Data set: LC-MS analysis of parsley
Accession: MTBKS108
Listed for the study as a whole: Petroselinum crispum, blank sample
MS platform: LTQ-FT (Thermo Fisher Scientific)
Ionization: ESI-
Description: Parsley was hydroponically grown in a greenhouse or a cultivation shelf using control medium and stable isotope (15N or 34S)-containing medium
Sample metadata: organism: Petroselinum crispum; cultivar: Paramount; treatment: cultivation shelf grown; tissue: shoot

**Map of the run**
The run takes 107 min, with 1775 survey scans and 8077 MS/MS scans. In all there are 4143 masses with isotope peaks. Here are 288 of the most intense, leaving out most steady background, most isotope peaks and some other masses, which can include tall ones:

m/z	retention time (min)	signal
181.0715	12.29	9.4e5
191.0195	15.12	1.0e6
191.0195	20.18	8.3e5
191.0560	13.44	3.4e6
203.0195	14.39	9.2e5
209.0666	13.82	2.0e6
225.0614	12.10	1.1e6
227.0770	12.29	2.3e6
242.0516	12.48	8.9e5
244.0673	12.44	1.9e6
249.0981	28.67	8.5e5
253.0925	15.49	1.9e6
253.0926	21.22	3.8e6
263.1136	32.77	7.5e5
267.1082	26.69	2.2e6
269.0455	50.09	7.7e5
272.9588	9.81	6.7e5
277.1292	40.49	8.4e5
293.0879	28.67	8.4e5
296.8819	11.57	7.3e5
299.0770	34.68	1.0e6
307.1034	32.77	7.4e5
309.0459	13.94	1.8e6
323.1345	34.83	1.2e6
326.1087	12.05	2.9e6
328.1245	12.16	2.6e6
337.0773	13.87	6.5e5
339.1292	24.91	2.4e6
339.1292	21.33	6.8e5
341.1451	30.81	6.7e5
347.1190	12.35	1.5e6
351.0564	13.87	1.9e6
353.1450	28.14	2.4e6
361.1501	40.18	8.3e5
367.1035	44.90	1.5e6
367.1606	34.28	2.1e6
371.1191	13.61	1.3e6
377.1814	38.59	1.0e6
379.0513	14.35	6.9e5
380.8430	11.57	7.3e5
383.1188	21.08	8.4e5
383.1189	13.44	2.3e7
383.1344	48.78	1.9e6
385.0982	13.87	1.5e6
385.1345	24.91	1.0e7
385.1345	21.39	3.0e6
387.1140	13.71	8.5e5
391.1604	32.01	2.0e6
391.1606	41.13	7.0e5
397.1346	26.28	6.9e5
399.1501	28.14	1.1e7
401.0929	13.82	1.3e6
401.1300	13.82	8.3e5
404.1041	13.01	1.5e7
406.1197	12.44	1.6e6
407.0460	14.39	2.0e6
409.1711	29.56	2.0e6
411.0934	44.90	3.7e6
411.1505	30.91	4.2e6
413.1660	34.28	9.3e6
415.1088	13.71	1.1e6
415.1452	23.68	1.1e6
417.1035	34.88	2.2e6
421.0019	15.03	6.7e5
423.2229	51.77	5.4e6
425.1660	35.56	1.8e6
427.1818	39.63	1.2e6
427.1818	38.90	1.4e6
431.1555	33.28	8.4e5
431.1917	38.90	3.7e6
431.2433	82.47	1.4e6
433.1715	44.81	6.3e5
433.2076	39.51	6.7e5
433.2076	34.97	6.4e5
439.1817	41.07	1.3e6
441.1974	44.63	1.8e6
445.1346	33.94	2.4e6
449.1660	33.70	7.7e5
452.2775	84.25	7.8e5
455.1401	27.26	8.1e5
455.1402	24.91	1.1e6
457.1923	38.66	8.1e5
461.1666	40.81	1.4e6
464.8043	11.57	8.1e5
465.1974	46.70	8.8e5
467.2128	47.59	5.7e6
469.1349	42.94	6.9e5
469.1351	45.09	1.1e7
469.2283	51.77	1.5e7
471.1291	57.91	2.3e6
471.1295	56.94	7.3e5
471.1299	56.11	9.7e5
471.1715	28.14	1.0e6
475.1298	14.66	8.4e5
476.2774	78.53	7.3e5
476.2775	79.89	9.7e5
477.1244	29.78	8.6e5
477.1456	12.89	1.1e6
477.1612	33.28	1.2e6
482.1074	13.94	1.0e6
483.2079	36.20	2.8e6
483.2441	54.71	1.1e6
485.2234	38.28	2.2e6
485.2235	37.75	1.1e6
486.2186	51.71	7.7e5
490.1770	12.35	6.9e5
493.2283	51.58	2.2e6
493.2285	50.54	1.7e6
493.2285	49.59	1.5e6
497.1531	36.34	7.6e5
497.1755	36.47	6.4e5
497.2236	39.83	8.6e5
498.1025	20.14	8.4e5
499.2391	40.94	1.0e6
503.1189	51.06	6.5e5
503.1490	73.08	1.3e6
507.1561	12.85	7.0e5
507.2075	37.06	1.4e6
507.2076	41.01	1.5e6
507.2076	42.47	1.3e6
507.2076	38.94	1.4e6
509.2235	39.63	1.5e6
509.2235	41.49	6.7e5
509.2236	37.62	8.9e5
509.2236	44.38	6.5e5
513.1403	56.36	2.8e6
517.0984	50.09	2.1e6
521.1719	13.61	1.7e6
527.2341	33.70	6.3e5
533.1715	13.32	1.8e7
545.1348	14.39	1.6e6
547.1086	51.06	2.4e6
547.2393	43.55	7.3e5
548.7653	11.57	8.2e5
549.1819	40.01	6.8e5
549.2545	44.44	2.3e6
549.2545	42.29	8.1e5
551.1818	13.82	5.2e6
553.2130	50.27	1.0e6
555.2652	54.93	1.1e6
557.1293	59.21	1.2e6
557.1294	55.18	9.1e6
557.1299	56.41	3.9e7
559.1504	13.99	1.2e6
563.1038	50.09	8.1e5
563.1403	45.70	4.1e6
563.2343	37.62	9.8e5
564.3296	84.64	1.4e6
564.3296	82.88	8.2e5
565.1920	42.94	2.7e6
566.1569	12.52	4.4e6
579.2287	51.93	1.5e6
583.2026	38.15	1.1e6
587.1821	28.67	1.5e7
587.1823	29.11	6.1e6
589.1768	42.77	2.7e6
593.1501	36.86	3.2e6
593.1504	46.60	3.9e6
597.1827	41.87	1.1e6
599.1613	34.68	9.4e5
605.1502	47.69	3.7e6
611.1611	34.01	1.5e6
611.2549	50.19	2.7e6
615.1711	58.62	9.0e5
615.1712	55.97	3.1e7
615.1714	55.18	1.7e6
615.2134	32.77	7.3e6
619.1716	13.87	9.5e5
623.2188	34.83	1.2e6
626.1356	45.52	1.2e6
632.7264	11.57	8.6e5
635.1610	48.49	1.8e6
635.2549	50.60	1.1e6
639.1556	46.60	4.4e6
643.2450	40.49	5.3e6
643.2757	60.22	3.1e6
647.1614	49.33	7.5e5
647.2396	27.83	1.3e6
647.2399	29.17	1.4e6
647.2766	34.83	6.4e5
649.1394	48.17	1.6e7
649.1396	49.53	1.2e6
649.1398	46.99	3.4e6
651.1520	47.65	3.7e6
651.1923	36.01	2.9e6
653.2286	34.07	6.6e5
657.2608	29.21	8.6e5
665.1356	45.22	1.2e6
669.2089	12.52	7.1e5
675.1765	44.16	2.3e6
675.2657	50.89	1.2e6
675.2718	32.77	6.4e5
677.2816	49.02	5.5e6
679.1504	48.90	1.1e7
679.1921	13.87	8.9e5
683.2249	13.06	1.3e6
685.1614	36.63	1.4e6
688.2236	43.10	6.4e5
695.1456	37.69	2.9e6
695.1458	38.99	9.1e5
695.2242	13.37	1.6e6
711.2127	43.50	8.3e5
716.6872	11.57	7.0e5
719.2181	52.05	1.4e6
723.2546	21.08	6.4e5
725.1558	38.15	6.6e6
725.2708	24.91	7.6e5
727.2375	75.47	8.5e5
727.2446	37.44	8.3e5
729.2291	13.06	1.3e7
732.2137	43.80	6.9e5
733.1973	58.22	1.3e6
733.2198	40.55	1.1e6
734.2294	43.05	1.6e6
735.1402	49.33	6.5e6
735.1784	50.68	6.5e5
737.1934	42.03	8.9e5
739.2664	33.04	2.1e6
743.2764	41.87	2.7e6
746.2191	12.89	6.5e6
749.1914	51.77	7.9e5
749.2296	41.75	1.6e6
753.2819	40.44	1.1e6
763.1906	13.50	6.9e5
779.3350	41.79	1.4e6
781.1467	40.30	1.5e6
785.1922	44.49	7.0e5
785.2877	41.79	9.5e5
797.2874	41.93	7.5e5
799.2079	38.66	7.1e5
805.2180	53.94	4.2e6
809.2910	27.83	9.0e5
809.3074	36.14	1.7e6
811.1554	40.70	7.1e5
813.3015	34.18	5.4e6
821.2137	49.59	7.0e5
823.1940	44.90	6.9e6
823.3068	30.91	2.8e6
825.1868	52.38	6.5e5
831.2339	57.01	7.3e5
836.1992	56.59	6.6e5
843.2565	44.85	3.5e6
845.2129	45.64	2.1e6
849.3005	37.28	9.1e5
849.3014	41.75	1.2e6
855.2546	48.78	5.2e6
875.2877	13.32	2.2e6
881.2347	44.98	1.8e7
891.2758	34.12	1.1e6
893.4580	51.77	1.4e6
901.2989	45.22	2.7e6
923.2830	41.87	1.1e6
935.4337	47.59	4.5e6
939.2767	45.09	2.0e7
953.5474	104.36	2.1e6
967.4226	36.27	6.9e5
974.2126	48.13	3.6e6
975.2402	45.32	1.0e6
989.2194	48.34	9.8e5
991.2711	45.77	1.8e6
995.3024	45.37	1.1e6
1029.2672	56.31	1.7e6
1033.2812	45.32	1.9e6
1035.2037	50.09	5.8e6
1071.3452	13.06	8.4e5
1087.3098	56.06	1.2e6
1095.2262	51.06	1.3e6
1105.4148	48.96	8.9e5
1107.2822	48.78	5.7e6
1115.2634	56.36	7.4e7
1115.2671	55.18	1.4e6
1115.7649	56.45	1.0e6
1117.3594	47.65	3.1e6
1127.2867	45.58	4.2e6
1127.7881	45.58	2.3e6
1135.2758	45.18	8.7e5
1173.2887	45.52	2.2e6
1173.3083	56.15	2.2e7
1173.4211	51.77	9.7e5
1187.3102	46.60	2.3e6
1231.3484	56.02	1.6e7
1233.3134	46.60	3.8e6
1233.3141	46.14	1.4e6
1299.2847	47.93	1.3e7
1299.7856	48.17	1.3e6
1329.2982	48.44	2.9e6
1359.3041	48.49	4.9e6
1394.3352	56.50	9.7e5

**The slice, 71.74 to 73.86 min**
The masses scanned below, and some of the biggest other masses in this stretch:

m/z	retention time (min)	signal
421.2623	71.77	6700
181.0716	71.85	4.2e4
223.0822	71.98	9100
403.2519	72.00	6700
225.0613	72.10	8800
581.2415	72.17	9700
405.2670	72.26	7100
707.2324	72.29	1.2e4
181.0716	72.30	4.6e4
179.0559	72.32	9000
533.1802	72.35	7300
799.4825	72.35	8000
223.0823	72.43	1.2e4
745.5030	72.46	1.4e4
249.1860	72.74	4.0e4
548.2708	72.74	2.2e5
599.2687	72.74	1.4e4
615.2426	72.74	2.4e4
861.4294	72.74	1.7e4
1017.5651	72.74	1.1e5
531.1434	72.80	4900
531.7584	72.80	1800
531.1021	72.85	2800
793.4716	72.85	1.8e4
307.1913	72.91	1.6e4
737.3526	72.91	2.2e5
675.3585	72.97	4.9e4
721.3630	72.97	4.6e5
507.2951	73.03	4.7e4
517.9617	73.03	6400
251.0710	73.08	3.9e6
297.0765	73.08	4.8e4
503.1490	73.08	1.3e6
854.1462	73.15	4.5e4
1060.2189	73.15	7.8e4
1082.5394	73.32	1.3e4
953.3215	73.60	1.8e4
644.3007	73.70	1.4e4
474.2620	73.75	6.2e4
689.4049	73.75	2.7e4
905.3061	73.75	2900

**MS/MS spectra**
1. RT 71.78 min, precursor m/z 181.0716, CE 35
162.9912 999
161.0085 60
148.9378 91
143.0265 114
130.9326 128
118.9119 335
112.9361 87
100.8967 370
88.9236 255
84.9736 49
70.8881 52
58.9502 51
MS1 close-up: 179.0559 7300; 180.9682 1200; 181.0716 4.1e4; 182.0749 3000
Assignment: Composition C6H13O6-; not identified further. This scan alone may not settle the call. Some main peaks are unassigned, so the spectrum may be mixed.

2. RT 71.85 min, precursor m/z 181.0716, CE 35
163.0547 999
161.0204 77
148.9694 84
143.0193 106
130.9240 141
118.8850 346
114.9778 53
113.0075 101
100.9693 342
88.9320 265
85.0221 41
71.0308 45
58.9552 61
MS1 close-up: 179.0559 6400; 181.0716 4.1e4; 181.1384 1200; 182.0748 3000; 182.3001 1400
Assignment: Tentative composition C6H13O6-. This scan alone may not settle the call. Some main peaks are unassigned, so the spectrum may be mixed.

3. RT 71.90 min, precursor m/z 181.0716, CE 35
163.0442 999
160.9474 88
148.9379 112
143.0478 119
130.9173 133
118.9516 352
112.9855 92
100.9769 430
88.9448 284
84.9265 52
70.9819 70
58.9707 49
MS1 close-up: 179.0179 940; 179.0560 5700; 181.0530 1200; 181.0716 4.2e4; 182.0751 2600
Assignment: Tentative composition C6H13O6-. Some main peaks are unassigned, so the spectrum may be mixed.

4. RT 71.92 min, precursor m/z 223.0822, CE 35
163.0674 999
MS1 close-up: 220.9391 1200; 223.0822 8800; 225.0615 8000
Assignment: Composition C8H15O7-; not identified further. This scan alone may not settle the call. Some main peaks are unassigned, so the spectrum may be mixed.

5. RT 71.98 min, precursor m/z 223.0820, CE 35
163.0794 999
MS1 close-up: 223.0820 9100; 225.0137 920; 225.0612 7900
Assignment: Composition C8H15O7-; not identified further. This scan alone may not settle the call. Some main peaks are unassigned, so the spectrum may be mixed.

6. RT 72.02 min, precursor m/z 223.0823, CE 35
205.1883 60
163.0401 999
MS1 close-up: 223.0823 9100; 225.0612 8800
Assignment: Composition C8H15O7-; not identified further. This scan alone may not settle the call. Some main peaks are unassigned, so the spectrum may be mixed.

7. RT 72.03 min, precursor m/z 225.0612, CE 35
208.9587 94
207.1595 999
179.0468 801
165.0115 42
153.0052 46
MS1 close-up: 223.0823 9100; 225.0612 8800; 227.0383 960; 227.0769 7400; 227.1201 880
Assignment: Composition C7H13O8-; not identified further. This scan alone may not settle the call. Some main peaks are unassigned, so the spectrum may be mixed.

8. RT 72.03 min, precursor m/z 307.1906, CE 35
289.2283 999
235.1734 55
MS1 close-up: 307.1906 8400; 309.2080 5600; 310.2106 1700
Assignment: Tentative composition C18H27O4-. This scan alone may not settle the call. Some main peaks are unassigned, so the spectrum may be mixed.

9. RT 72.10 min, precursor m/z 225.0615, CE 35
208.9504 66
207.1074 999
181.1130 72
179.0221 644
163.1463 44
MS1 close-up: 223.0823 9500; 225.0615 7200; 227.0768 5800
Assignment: Composition C7H13O8-; not identified further. This scan alone may not settle the call. Some main peaks are unassigned, so the spectrum may be mixed.

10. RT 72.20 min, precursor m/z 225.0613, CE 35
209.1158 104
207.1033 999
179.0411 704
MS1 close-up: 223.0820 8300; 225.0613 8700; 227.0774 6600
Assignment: Composition C7H13O8-; not identified further. This scan alone may not settle the call. Some main peaks are unassigned, so the spectrum may be mixed.

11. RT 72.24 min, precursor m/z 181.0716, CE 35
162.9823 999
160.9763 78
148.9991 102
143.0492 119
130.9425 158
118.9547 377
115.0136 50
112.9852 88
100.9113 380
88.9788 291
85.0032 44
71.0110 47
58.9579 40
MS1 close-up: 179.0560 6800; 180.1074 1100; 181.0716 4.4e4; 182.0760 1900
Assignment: Tentative composition C6H13O6-. Some main peaks are unassigned, so the spectrum may be mixed.

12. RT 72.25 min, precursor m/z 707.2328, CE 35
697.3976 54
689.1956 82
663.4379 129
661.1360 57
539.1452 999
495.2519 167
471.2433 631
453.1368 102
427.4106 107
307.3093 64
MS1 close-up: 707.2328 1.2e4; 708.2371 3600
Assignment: Formula candidates: C32H39N2O16-, score 0.09.

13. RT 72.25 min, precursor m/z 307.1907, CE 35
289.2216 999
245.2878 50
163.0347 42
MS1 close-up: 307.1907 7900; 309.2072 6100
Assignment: Tentative composition C18H27O4-. Some main peaks are unassigned, so the spectrum may be mixed.

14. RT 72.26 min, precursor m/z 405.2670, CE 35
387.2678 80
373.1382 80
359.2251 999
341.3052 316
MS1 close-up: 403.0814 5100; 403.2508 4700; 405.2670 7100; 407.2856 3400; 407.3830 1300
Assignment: Neutral losses: C2H6O to 359.2251. Formula candidates: C21H41O5S-, score 0.11.

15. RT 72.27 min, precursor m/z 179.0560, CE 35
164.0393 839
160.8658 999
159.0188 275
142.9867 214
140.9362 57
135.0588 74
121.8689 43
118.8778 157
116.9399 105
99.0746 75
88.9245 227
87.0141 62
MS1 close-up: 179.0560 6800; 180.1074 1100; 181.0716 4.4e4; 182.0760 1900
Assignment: Tentative composition C6H11O6-. Some main peaks are unassigned, so the spectrum may be mixed.

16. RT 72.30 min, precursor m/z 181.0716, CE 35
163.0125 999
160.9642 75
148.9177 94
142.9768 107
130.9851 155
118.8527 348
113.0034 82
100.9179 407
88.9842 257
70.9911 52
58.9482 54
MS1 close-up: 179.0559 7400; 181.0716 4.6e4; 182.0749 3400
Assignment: Tentative composition C6H13O6-. Some main peaks are unassigned, so the spectrum may be mixed.

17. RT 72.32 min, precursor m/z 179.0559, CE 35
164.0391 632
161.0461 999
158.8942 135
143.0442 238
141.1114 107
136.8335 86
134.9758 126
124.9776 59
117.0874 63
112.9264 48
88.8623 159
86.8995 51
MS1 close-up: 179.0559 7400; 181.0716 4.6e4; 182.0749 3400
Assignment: Ion C6H11O6-, likely [M-H]- of C6H12O6; structure open. Some main peaks are unassigned, so the spectrum may be mixed.

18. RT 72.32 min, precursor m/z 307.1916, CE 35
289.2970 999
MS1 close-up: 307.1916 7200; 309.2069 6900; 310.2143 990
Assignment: Tentative composition C18H27O4-. Some main peaks are unassigned, so the spectrum may be mixed.

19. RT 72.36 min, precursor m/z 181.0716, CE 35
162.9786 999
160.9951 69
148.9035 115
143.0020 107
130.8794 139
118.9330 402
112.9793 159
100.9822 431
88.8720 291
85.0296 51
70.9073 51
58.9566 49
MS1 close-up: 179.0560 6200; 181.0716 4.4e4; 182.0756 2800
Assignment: Tentative composition C6H13O6-. Some main peaks are unassigned, so the spectrum may be mixed.

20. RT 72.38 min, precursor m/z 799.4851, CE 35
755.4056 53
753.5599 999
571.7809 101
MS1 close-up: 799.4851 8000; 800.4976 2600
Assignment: Tentative composition C42H71O14-. Some main peaks are unassigned, so the spectrum may be mixed.

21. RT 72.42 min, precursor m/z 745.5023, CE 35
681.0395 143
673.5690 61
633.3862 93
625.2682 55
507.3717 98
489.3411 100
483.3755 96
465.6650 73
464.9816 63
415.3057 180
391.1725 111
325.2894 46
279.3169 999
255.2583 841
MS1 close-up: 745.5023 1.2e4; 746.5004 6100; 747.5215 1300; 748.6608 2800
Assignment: Tentative composition C40H74O10P-. Some main peaks are unassigned, so the spectrum may be mixed.

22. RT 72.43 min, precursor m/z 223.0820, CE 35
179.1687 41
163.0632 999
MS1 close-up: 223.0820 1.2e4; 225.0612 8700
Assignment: Tentative composition C8H15O7-. Some main peaks are unassigned, so the spectrum may be mixed.

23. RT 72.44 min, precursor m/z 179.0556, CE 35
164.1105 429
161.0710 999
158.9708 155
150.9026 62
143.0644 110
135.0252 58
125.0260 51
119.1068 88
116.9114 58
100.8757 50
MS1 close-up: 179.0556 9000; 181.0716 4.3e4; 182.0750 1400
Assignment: Composition C6H11O6-; not identified further. This scan alone may not settle the call. Some main peaks are unassigned, so the spectrum may be mixed.

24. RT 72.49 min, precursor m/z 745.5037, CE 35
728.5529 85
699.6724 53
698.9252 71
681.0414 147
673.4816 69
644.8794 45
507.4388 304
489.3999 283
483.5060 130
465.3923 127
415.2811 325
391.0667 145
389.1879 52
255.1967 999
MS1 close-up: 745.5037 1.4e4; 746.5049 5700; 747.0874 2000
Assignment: Formula candidates: C39H75N2O7P2-, score 0.17.

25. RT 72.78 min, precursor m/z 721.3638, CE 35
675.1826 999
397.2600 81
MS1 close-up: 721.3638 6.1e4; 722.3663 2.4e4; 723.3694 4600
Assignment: Tentative composition C34H57O16-. This scan alone may not settle the call. Some main peaks are unassigned, so the spectrum may be mixed.

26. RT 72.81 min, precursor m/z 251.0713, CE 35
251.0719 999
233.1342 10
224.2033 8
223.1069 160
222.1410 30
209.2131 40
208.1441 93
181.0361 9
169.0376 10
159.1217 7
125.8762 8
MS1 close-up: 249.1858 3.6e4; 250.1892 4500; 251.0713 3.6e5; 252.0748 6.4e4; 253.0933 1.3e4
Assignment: Tentative composition C16H11O3-.

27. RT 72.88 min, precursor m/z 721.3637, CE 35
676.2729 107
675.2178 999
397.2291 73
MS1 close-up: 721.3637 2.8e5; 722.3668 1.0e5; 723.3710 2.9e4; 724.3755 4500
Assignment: Tentative composition C34H57O16-. This scan alone may not settle the call. Some main peaks are unassigned, so the spectrum may be mixed.

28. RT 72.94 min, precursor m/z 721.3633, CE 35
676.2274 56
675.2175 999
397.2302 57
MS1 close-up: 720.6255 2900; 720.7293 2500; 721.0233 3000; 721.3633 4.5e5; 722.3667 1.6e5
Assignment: Tentative composition C34H57O16-. This scan alone may not settle the call. Some main peaks are unassigned, so the spectrum may be mixed.

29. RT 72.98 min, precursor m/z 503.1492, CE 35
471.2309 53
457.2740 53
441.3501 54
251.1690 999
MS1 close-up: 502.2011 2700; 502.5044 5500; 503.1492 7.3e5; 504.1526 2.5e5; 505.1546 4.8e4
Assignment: Formula candidates: C24H27N2O8S-, score 0.32.

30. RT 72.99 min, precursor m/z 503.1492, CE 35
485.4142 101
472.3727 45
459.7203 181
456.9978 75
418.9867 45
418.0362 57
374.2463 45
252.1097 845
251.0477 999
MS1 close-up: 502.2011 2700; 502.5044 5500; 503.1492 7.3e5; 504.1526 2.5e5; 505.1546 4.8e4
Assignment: Formula candidates: C24H27N2O8S-, score 0.27.

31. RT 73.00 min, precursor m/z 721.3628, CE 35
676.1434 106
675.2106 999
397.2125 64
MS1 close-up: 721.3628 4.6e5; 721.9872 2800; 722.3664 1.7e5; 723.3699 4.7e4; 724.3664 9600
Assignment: Tentative composition C34H57O16-. This scan alone may not settle the call. Some main peaks are unassigned, so the spectrum may be mixed.

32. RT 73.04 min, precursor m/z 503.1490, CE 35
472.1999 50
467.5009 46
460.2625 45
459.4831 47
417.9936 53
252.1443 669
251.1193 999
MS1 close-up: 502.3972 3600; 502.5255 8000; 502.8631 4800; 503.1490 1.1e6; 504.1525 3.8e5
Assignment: Formula candidates: C24H27N2O8S-, score 0.10.

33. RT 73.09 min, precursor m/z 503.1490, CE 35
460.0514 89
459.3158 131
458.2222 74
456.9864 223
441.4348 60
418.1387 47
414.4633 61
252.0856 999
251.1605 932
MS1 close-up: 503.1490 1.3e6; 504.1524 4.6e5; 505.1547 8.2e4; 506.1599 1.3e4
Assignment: Formula candidates: C24H27N2O8S-, score 0.31.

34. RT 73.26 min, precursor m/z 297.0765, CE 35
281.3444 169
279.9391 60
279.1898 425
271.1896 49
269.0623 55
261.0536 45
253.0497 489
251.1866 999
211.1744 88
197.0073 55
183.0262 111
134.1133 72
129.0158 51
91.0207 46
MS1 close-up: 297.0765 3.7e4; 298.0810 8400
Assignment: Tentative composition C17H13O5-. Some main peaks are unassigned, so the spectrum may be mixed.

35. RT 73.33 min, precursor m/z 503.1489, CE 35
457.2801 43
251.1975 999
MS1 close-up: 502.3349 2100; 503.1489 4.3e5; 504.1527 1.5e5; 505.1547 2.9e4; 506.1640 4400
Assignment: Formula candidates: C24H27N2O8S-, score 0.27.

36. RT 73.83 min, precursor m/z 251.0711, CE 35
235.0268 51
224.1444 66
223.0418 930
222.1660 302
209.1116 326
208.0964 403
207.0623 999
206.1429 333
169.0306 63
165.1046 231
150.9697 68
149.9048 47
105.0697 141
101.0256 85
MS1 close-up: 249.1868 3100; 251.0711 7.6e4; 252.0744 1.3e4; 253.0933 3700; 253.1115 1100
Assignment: Tentative composition C16H11O3-. This scan alone may not settle the call.

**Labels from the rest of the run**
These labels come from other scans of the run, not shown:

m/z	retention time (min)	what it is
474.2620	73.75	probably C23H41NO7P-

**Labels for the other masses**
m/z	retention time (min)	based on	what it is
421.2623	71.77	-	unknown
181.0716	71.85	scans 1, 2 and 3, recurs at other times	probably C6H13O6- (the spectrum may be mixed) (perhaps background, or a peak's tail)
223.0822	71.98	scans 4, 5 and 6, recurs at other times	probably C8H15O7- (the spectrum may be mixed) (perhaps background, or a peak's tail)
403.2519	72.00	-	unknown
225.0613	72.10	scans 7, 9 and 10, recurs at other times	probably C7H13O8- (the spectrum may be mixed) (perhaps background, or a peak's tail)
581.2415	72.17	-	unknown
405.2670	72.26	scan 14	unknown
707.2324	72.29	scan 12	unknown
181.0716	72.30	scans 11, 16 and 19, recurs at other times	tentatively C6H13O6- (the spectrum may be mixed) (perhaps background, or a peak's tail)
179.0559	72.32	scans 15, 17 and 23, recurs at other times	probably C6H12O6 [M-H]- (the spectrum may be mixed) (perhaps background, or a peak's tail)
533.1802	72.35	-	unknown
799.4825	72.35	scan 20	tentatively C42H71O14- (the spectrum may be mixed)
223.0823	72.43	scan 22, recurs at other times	tentatively C8H15O7- (the spectrum may be mixed) (perhaps background, or a peak's tail)
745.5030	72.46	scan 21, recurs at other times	tentatively C40H74O10P- (the spectrum may be mixed) (perhaps background, or a peak's tail)
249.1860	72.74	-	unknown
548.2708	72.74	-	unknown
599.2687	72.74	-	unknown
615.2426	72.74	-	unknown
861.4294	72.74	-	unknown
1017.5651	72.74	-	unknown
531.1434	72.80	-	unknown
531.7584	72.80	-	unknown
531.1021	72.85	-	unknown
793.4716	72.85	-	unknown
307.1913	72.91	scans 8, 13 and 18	tentatively C18H27O4- (the spectrum may be mixed)
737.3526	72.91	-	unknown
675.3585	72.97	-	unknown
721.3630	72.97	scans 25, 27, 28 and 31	tentatively C34H57O16- (the spectrum may be mixed)
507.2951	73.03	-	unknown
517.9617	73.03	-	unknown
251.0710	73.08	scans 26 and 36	tentatively C16H11O3-
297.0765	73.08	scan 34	tentatively C17H13O5- (the spectrum may be mixed)
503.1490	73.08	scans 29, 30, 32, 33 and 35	unknown
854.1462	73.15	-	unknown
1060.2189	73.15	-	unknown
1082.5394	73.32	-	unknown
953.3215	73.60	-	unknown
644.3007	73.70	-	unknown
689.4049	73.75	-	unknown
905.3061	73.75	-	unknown